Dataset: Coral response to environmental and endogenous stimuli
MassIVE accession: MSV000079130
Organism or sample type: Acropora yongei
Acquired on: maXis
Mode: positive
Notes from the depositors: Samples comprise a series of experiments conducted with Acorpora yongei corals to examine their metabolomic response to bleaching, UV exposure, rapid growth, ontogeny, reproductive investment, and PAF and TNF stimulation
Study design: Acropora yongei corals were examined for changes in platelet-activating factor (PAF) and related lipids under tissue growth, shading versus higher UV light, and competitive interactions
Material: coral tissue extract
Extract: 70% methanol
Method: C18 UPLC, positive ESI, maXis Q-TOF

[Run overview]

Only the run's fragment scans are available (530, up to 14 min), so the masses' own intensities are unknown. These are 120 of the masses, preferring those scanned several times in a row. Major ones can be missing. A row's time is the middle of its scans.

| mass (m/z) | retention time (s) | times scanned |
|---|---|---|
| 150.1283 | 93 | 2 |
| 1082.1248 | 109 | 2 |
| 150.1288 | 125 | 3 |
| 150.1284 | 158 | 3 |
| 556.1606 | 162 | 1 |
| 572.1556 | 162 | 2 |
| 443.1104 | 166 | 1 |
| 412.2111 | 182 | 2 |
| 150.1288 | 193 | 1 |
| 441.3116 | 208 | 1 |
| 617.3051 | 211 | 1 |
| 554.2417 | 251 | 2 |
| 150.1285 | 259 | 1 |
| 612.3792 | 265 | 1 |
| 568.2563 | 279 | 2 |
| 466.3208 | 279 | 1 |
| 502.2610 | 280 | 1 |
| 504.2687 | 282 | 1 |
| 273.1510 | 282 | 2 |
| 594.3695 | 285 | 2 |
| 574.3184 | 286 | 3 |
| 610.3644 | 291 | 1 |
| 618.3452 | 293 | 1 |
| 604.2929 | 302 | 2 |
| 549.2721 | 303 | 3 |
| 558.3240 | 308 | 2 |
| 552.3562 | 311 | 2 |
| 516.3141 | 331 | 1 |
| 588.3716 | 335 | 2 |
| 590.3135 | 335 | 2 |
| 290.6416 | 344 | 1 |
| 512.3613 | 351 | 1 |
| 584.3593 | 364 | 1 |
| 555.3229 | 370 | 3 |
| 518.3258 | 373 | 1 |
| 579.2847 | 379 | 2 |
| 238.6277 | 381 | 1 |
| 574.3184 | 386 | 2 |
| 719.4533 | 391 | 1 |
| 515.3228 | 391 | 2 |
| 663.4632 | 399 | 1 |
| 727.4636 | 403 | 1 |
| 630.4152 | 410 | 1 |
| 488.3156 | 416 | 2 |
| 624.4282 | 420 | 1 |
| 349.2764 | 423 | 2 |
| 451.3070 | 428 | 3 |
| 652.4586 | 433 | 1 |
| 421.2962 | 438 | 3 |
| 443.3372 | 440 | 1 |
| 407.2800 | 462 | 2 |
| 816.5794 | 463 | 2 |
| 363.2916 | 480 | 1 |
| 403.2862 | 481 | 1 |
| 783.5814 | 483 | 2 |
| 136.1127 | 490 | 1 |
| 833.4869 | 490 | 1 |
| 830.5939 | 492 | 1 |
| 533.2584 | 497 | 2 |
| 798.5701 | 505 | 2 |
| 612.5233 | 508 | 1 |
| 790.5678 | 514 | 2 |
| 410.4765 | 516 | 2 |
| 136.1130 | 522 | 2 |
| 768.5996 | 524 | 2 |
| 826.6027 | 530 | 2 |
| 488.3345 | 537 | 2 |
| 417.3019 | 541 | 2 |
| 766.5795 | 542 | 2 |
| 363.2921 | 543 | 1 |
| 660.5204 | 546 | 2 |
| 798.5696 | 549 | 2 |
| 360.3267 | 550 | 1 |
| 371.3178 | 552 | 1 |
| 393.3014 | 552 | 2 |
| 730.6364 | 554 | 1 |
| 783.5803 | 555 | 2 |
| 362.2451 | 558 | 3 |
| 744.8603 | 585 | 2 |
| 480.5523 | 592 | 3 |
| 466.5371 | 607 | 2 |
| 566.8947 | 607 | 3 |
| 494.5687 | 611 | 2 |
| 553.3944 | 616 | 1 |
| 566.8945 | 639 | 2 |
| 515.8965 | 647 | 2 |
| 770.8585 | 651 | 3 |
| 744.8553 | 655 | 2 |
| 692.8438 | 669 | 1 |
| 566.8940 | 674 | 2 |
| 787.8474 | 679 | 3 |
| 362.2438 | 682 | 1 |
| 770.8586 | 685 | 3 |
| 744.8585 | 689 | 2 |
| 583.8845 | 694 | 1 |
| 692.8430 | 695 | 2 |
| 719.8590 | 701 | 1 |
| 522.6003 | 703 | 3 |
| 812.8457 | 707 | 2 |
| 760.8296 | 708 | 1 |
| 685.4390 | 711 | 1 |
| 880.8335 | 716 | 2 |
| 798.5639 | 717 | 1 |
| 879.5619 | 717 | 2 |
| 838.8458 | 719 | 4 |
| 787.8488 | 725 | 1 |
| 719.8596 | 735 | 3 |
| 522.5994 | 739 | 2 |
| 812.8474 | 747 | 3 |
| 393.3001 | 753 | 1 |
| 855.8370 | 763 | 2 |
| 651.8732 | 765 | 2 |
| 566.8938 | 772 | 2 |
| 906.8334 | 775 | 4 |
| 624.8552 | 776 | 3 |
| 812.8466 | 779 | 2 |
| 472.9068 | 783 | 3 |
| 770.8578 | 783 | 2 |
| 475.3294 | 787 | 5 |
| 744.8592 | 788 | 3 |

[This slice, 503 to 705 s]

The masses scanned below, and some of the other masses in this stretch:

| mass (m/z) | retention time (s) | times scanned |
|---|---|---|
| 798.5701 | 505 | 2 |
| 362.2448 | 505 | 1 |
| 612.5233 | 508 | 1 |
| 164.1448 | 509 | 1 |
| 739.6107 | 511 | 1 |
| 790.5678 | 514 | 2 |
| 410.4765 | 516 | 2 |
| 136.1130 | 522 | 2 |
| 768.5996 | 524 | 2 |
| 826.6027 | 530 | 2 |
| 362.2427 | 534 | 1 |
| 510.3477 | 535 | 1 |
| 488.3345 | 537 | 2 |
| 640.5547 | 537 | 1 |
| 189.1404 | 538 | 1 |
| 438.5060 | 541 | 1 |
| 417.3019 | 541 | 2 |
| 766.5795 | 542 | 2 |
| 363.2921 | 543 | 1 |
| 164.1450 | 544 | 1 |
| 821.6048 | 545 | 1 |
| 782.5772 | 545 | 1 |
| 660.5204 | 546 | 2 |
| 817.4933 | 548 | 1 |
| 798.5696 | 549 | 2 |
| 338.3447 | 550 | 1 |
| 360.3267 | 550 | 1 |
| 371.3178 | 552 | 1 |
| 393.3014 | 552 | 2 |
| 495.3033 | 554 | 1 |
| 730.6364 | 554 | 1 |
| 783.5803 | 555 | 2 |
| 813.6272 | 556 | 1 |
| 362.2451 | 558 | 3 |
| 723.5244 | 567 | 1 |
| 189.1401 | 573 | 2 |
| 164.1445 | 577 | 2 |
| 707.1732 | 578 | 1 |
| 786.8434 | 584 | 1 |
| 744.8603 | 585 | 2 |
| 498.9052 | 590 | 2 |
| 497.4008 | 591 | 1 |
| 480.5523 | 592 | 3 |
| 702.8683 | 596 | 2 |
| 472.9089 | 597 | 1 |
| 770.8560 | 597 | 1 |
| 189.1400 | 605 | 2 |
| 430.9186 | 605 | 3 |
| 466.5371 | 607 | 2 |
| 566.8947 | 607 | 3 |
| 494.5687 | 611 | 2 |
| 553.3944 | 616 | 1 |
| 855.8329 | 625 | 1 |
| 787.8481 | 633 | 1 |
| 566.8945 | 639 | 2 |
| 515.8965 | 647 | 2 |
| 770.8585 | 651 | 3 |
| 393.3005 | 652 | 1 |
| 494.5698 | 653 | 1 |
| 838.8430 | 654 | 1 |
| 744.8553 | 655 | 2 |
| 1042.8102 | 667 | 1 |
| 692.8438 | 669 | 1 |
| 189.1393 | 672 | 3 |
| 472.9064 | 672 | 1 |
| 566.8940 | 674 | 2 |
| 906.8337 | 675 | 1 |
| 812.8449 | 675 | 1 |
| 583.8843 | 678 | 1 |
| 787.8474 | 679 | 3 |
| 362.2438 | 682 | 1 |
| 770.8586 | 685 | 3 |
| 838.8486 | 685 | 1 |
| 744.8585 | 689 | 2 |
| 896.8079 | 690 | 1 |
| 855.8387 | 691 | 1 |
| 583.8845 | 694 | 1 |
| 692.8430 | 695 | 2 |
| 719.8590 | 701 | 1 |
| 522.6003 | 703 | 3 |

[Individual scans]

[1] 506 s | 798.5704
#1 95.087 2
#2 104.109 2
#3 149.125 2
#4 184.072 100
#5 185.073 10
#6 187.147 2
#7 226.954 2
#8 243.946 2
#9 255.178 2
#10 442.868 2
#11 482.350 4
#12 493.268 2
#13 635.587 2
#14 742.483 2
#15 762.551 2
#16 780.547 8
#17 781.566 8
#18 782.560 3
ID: Probably PC 36:4;O, C44H80NO9P, as [M+H]+. Confidence 0.89.
Assigned peaks:
- 184.072: C5H15NO4P+
- 780.547: C44H79NO8P+ (loss of H2O)

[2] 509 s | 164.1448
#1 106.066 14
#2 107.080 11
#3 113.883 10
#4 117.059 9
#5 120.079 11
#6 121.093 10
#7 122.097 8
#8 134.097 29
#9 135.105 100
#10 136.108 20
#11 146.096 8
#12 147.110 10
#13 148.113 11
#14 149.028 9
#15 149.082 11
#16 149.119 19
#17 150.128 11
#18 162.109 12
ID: C11H18N+; most likely C11H17N as [M+H]+. No structure assigned. This scan alone may not settle the call. Confidence 0.89.
Assigned peaks:
- 106.066: C7H8N+ (loss of C4H10)
- 120.079: C8H10N+ (loss of C3H8)
- 122.097: C8H12N+ (loss of C3H6)
- 134.097: C9H12N+ (loss of C2H6)
- 148.113: C10H14N+ (loss of CH4)
- 150.128: C10H16N+ (loss of CH2)

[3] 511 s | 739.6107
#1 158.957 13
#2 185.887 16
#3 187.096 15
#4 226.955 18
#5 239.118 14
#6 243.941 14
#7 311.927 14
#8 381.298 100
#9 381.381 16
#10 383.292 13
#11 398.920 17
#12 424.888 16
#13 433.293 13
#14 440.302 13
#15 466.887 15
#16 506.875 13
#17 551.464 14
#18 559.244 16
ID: Tentative composition C42H84NaO8+. This scan alone may not settle the call. Some main peaks are unassigned, so the spectrum may be mixed.

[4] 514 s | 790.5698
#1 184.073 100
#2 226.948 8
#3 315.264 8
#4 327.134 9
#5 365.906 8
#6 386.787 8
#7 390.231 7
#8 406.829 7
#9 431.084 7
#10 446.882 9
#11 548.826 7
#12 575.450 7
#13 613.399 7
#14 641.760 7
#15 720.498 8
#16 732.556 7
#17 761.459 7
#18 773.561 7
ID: Tentative composition C42H81NO10P+. This scan alone may not settle the call. Confidence 0.67.
Assigned peaks:
- 184.073: C5H15NO4P+
- 327.134: C16H24O5P+
- 720.498: C41H71NO7P+

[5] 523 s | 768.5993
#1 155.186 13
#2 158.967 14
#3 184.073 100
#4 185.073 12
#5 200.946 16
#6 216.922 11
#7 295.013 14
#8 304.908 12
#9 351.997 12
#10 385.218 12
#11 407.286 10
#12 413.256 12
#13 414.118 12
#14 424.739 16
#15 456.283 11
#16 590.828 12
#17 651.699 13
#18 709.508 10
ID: Tentative composition C44H83NO7P+. This scan alone may not settle the call.

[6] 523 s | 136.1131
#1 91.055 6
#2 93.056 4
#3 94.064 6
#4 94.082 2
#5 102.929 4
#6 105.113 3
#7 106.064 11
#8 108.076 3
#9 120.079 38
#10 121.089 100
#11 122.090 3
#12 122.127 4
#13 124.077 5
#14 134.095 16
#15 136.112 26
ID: Composition C9H14N+; not identified further. Confidence 1.00. Class: Pyridines and derivatives.
Assigned peaks:
- 91.055: C7H7+ (loss of C2H7N)
- 94.064: C6H8N+ (loss of C3H6)
- 106.064: C7H8N+ (loss of C2H6)
- 120.079: C8H10N+ (loss of CH4)
- 136.112: C9H14N+ (precursor)

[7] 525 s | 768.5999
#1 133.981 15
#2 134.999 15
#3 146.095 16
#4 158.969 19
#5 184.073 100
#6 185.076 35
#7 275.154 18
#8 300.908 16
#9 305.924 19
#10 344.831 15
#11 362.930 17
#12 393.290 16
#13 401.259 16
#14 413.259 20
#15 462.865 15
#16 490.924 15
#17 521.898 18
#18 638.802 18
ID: Tentative composition C44H83NO7P+. This scan alone may not settle the call.

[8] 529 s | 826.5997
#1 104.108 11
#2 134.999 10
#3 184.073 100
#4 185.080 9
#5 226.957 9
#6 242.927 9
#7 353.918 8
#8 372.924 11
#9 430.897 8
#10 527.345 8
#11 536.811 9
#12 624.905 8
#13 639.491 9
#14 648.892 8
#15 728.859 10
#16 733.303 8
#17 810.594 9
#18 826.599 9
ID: Probably PC 38:4;O, C46H84NO9P, as [M+H]+. Confidence 0.74.
Assigned peaks:
- 104.108: C5H14NO+
- 184.073: C5H15NO4P+
- 185.080: C9H13O4+
- 639.491: C34H72O8P+
- 826.599: C46H85NO9P+ (precursor)

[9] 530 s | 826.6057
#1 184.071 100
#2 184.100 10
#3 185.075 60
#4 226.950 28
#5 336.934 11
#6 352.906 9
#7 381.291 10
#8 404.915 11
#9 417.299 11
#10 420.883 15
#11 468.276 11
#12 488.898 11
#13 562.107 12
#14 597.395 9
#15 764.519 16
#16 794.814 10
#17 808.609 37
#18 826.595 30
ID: Tentative composition C46H85NO9P+. This scan alone may not settle the call. Some main peaks are unassigned, so the spectrum may be mixed.

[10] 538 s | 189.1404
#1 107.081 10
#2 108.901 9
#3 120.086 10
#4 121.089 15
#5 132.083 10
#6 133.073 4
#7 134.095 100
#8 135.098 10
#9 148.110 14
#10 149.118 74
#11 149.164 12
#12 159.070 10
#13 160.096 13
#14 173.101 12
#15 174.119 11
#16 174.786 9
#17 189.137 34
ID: Tentative composition C12H17N2+. This scan alone may not settle the call. Confidence 0.88.
Assigned peaks:
- 134.095: C9H12N+ (loss of C3H5N)
- 189.137: C12H17N2+ (precursor)

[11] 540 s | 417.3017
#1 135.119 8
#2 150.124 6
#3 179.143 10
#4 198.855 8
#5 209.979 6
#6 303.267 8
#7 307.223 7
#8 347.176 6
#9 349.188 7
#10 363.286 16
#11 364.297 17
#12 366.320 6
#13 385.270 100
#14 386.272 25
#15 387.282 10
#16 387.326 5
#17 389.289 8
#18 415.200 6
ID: C24H42NaO4+; most likely C24H42O4 as [M+Na]+. No structure assigned. This scan alone may not settle the call. Confidence 0.76.
Assigned peaks:
- 179.143: C12H19O+
- 385.270: C23H38NaO3+ (loss of CH4O)

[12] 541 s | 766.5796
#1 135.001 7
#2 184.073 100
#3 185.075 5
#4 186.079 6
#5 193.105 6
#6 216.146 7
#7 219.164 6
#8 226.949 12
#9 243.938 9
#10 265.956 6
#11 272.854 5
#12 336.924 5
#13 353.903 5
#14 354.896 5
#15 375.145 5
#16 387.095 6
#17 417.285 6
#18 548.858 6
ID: Tentative composition C44H81NO7P+. Confidence 0.83. Class: Glycerophospholipids.
Assigned peaks:
- 184.073: C5H15NO4P+

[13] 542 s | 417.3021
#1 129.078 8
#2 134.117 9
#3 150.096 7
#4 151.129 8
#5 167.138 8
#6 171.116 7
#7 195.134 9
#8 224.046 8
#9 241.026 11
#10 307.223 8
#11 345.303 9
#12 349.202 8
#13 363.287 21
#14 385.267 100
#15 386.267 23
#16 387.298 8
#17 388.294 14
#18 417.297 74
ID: C24H42NaO4+; most likely C24H42O4 as [M+Na]+. No structure assigned. This scan alone may not settle the call. Confidence 0.72.
Assigned peaks:
- 195.134: C10H20NaO2+
- 345.303: C20H41O4+ (loss of C4HNa)
- 385.267: C23H38NaO3+ (loss of CH4O)
- 417.297: C24H42NaO4+ (precursor)

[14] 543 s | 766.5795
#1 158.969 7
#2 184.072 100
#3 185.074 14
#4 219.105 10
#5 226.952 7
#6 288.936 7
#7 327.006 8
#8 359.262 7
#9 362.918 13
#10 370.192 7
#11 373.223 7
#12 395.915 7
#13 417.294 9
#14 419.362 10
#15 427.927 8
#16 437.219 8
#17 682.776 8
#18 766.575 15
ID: Tentative composition C44H81NO7P+. Confidence 0.73. Class: Glycerophospholipids.
Assigned peaks:
- 158.969: CH4O7P+
- 184.072: C5H15NO4P+
- 766.575: C44H81NO7P+ (precursor)

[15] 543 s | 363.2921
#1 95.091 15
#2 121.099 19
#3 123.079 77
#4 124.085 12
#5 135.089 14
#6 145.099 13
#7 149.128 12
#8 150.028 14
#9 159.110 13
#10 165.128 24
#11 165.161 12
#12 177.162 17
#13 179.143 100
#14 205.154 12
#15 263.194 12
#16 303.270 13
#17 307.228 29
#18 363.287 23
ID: Tentative composition C23H39O3+. This scan alone may not settle the call. Confidence 0.74.
Assigned peaks:
- 121.099: C9H13+
- 123.079: C8H11O+
- 165.128: C11H17O+
- 177.162: C13H21+
- 179.143: C12H19O+
- 303.270: C21H35O+ (loss of C2H4O2)
- 307.228: C19H31O3+ (loss of C4H8)
- 363.287: C23H39O3+ (precursor)

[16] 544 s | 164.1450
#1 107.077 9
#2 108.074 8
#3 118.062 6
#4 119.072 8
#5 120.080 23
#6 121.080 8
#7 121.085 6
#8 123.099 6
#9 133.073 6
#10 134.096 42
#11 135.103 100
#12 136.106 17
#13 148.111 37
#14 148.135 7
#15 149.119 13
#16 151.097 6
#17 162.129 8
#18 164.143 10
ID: C11H18N+; most likely C11H17N as [M+H]+. No structure assigned. Confidence 0.96.
Assigned peaks:
- 120.080: C8H10N+ (loss of C3H8)
- 134.096: C9H12N+ (loss of C2H6)
- 148.111: C10H14N+ (loss of CH4)
- 164.143: C11H18N+ (precursor)

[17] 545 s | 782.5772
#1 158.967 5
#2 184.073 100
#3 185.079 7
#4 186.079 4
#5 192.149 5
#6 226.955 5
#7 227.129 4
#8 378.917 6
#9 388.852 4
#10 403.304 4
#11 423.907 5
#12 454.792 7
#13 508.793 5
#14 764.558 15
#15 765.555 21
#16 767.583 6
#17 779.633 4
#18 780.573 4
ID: Probably PC 36:4, C44H80NO8P, as [M+H]+. Confidence 0.75.
Assigned peaks:
- 184.073: C5H15NO4P+
- 227.129: C12H19O4+
- 764.558: C44H79NO7P+ (loss of H2O)

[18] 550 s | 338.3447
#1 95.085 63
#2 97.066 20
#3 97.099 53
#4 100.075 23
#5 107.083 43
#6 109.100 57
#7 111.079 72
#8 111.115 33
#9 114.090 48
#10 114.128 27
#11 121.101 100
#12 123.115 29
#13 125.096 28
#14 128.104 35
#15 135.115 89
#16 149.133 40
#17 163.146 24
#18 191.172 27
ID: C22H44NO+; most likely C22H43NO as [M+H]+. No structure assigned. Confidence 0.90. Class: Fatty Acyls.
Assigned peaks:
- 95.085: C7H11+
- 97.066: C6H9O+
- 97.099: C7H13+
- 100.075: C5H10NO+
- 109.100: C8H13+
- 111.079: C7H11O+
- 111.115: C8H15+
- 114.090: C6H12NO+
- 114.128: C7H16N+
- 121.101: C9H13+
- 125.096: C8H13O+
- 135.115: C10H15+
- 149.133: C11H17+
- 163.146: C12H19+

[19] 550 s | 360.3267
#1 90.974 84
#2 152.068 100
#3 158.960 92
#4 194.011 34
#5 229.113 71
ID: Appears at about the same time as scan 18, and together they fit one molecule, C22H43NO, as [M+H]+ there and [M+Na]+ here. The ion is then C22H43NNaO+.

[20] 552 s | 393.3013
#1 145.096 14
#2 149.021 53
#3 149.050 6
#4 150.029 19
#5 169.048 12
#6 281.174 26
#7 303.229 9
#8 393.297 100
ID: Tentatively Di(2-ethylhexyl) adipate, CCCCC(CC)COC(=O)CCCCC(=O)OCC(CC)CCCC (C22H42O4, [M+Na]+). Confidence 0.55. Class: Fatty Acyls. This scan alone may not settle the call.
Assigned peaks:
- 281.174: C14H26NaO4+
- 393.297: C22H42NaO4+ (precursor)
Structure candidates for C22H42O4 [M+Na]+, most likely first:
- 0.55 Di(2-ethylhexyl) adipate, CCCCC(CC)COC(=O)CCCCC(=O)OCC(CC)CCCC
- 0.11 Dioctyl adipate, CCCCCCCCOC(=O)CCCCC(=O)OCCCCCCCC
- 0.03 bis(6-methylheptyl) hexanedioate, CC(C)CCCCCOC(=O)CCCCC(=O)OCCCCCC(C)C
- 0.31 something else

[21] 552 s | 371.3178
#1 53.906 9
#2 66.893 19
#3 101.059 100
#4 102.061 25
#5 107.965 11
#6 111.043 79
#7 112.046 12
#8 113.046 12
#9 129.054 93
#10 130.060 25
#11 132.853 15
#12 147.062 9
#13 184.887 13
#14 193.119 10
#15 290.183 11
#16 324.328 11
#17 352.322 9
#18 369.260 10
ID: Elutes with scan 20, and together they fit one molecule, C22H42O4, as [M+Na]+ there and [M+H]+ here. Tentatively Di(2-ethylhexyl) adipate, CCCCC(CC)COC(=O)CCCCC(=O)OCC(CC)CCCC (C22H42O4, [M+H]+). Confidence 0.66. Class: Fatty Acyls.
Assigned peaks:
- 101.059: C5H9O2+
- 111.043: C6H7O2+
- 129.054: C6H9O3+
Structure candidates for C22H42O4 [M+H]+, most likely first:
- 0.66 Di(2-ethylhexyl) adipate, CCCCC(CC)COC(=O)CCCCC(=O)OCC(CC)CCCC
- 0.08 Dioctyl adipate, CCCCCCCCOC(=O)CCCCC(=O)OCCCCCCCC
- 0.26 something else

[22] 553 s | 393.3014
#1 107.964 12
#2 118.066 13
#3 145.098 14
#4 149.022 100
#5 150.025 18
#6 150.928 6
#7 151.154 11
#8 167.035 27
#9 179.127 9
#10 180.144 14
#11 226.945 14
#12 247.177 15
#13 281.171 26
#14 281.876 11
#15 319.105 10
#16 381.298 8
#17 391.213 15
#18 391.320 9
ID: Composition C22H42NaO4+; not identified further. This scan alone may not settle the call.

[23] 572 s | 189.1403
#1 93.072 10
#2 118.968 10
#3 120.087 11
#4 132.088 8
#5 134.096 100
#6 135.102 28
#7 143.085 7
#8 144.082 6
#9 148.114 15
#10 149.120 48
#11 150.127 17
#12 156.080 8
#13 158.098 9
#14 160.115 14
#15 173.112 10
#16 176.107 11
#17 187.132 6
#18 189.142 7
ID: Composition C12H17N2+; not identified further. Confidence 0.99.
Assigned peaks:
- 134.096: C9H12N+ (loss of C3H5N)
- 143.085: C11H11+ (loss of CH6N2)
- 144.082: C10H10N+ (loss of C2H7N)
- 148.114: C10H14N+ (loss of C2H3N)
- 150.127: C10H16N+ (loss of C2HN)
- 158.098: C11H12N+ (loss of CH5N)

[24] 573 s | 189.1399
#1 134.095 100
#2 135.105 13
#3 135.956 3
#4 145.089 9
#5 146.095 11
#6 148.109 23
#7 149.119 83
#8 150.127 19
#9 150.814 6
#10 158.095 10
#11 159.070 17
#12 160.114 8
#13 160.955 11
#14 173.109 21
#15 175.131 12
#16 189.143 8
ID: C12H17N2+; most likely C12H16N2 as [M+H]+. No structure assigned. Confidence 0.83.
Assigned peaks:
- 134.095: C9H12N+ (loss of C3H5N)
- 146.095: C10H12N+ (loss of C2H5N)
- 150.127: C10H16N+ (loss of C2HN)
- 158.095: C11H12N+ (loss of CH5N)
- 160.114: C11H14N+ (loss of CH3N)
- 173.109: C11H13N2+ (loss of CH4)

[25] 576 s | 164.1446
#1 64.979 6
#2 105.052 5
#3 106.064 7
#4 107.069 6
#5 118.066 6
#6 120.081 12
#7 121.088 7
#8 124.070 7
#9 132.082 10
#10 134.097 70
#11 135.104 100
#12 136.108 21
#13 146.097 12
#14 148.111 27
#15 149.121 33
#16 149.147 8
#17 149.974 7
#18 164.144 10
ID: C11H18N+; most likely C11H17N as [M+H]+. No structure assigned. Confidence 0.95.
Assigned peaks:
- 106.064: C7H8N+ (loss of C4H10)
- 120.081: C8H10N+ (loss of C3H8)
- 134.097: C9H12N+ (loss of C2H6)
- 148.111: C10H14N+ (loss of CH4)
- 164.144: C11H18N+ (precursor)

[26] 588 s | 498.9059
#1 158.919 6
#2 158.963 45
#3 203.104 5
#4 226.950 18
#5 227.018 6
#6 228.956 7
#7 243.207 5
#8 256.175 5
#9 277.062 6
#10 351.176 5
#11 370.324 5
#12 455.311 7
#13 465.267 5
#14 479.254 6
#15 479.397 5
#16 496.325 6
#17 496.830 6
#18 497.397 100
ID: Likely inorganic or metal-containing ion. This scan alone may not settle the call. Confidence 0.73.

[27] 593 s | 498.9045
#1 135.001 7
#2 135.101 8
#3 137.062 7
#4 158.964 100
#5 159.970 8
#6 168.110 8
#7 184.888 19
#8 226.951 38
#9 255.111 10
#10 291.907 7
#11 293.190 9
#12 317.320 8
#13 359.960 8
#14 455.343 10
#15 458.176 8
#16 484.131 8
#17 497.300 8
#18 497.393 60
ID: Likely salt cluster ion. This scan alone may not settle the call. Confidence 0.75.

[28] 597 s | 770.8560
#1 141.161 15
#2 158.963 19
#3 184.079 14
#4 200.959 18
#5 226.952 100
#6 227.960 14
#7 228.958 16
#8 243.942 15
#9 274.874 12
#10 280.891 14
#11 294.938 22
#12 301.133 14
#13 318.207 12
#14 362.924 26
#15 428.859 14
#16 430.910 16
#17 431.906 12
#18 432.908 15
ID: Likely salt cluster ion. This scan alone may not settle the call. Confidence 0.88.

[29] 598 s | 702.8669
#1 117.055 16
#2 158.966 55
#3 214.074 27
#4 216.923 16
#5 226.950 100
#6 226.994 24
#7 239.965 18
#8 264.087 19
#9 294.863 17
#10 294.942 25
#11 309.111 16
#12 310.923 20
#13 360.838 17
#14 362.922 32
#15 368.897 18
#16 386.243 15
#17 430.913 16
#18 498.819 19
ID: Likely salt cluster ion. This scan alone may not settle the call. Confidence 0.78.

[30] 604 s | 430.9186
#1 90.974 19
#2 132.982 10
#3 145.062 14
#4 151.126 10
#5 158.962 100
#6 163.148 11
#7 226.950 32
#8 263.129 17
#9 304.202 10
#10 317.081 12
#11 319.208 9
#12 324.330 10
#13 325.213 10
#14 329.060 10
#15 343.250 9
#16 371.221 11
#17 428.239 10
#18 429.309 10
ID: Likely inorganic or metal-containing ion. This scan alone may not settle the call. Confidence 0.69.

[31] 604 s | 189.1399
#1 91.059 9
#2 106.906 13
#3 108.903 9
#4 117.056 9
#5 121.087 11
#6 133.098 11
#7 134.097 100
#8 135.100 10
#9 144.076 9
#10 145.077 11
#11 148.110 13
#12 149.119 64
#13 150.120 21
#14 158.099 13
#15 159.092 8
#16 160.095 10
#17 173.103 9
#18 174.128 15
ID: Composition C12H17N2+; not identified further. This scan alone may not settle the call. Confidence 0.97.
Assigned peaks:
- 134.097: C9H12N+ (loss of C3H5N)
- 145.077: C9H9N2+ (loss of C3H8)
- 148.110: C10H14N+ (loss of C2H3N)
- 159.092: C10H11N2+ (loss of C2H6)

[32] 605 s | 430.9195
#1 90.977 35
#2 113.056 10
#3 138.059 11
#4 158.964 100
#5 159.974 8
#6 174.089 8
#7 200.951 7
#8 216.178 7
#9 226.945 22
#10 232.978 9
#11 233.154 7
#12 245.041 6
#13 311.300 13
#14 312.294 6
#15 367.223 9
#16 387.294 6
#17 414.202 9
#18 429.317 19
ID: Likely inorganic or metal-containing ion. Confidence 0.80.

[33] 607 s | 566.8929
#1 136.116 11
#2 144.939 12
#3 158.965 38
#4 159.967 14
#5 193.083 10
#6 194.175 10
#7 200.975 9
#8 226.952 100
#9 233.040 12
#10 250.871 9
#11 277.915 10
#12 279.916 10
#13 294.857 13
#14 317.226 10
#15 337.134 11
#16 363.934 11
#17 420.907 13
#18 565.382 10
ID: Likely salt cluster ion. This scan alone may not settle the call. Confidence 0.63.

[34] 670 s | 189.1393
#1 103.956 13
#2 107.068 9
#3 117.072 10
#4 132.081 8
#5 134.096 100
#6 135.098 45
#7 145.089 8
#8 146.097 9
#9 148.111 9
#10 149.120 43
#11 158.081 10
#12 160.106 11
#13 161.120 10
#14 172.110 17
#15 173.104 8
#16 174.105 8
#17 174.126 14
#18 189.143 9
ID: Composition C12H17N2+; not identified further. Confidence 0.97.
Assigned peaks:
- 132.081: C9H10N+ (loss of C3H7N)
- 134.096: C9H12N+ (loss of C3H5N)
- 146.097: C10H12N+ (loss of C2H5N)
- 148.111: C10H14N+ (loss of C2H3N)
- 172.110: C12H14N+ (loss of NH3)

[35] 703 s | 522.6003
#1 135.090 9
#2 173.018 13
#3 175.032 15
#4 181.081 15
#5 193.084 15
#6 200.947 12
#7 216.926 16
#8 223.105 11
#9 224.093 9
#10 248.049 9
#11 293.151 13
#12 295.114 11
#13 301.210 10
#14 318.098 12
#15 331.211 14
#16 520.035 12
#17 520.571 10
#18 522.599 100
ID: Tentative composition C36H76N+. This scan alone may not settle the call. Some main peaks are unassigned, so the spectrum may be mixed.

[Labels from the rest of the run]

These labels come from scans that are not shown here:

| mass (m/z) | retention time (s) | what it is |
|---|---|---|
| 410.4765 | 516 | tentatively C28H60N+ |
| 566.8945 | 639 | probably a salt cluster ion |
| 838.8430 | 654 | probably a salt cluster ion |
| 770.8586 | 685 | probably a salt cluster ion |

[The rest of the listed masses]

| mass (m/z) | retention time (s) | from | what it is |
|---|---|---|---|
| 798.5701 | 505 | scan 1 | likely PC 36:4;O, C44H80NO9P [M+H]+ |
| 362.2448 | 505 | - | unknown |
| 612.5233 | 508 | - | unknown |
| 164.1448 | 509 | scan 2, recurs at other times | probably C11H17N [M+H]+ (perhaps background, or a peak's tail) |
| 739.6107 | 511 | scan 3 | tentatively C42H84NaO8+ (the spectrum may be mixed) |
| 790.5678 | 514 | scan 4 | tentatively C42H81NO10P+ |
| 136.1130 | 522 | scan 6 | C9H14N+ |
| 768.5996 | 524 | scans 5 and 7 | tentatively C44H83NO7P+ |
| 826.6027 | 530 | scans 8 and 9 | likely PC 38:4;O, C46H84NO9P [M+H]+ |
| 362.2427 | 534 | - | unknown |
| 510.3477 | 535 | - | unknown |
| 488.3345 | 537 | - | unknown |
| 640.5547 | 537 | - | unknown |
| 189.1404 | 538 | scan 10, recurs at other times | tentatively C12H17N2+ (perhaps background, or a peak's tail) |
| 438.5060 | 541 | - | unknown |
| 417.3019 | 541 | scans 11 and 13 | probably C24H42O4 [M+Na]+ |
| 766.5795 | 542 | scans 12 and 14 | tentatively C44H81NO7P+ |
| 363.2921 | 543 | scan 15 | tentatively C23H39O3+ |
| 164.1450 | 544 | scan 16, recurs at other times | probably C11H17N [M+H]+ (perhaps background, or a peak's tail) |
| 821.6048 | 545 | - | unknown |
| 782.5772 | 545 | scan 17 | likely PC 36:4, C44H80NO8P [M+H]+ |
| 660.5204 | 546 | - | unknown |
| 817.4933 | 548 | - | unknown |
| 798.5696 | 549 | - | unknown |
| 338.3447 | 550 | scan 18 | probably C22H43NO [M+H]+ |
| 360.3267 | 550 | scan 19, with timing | probably [M+Na]+ of the molecule that gives 338.3447 (C22H43NO) |
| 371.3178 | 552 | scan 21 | tentatively Di(2-ethylhexyl) adipate, C22H42O4 [M+H]+, usually a lab contaminant |
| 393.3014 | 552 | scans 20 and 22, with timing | probably [M+Na]+ of the molecule that gives 371.3178 (tentatively Di(2-ethylhexyl) adipate), usually a lab contaminant |
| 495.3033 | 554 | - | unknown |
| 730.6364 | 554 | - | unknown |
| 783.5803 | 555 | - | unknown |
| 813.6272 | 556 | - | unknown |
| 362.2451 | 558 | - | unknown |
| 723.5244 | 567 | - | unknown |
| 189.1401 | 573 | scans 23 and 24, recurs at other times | probably C12H16N2 [M+H]+ (perhaps background, or a peak's tail) |
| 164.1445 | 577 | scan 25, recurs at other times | probably C11H17N [M+H]+ (perhaps background, or a peak's tail) |
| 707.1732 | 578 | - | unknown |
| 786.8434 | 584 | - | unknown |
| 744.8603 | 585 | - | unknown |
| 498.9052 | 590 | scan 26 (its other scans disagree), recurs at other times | probably an inorganic or metal-containing ion (perhaps background, or a peak's tail) |
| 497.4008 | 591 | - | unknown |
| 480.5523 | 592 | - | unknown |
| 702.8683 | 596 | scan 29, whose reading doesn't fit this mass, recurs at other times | unknown (perhaps background, or a peak's tail) |
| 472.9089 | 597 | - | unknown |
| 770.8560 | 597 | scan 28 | probably a salt cluster ion |
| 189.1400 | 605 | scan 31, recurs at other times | probably C12H17N2+ (perhaps background, or a peak's tail) |
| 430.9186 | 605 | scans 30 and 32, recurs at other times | probably an inorganic or metal-containing ion (perhaps background, or a peak's tail) |
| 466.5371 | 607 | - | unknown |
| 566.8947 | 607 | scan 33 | probably a salt cluster ion |
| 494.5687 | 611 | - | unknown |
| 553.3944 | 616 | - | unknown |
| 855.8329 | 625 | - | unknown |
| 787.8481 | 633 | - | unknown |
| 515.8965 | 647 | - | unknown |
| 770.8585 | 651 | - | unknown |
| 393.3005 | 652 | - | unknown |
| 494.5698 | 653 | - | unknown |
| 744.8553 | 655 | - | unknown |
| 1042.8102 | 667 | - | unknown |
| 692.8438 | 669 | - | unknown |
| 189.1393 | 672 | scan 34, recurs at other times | C12H17N2+ (perhaps background, or a peak's tail) |
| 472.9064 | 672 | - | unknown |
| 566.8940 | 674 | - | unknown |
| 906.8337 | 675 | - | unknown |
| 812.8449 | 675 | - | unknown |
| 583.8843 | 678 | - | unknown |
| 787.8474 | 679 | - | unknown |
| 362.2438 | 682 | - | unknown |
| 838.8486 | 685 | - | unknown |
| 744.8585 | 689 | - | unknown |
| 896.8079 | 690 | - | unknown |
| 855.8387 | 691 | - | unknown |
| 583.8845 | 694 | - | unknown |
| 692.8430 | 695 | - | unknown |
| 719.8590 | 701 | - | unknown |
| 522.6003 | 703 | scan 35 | tentatively C36H76N+ (the spectrum may be mixed) |

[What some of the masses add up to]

- At 550 s, 2 masses probably come from one molecule, C22H43NO: 338.3447 [M+H]+ and 360.3267 [M+Na]+.
- At 552 s, 2 masses probably come from one molecule, tentatively Di(2-ethylhexyl) adipate (C22H42O4), usually a lab contaminant: 371.3178 [M+H]+ and 393.3014 [M+Na]+.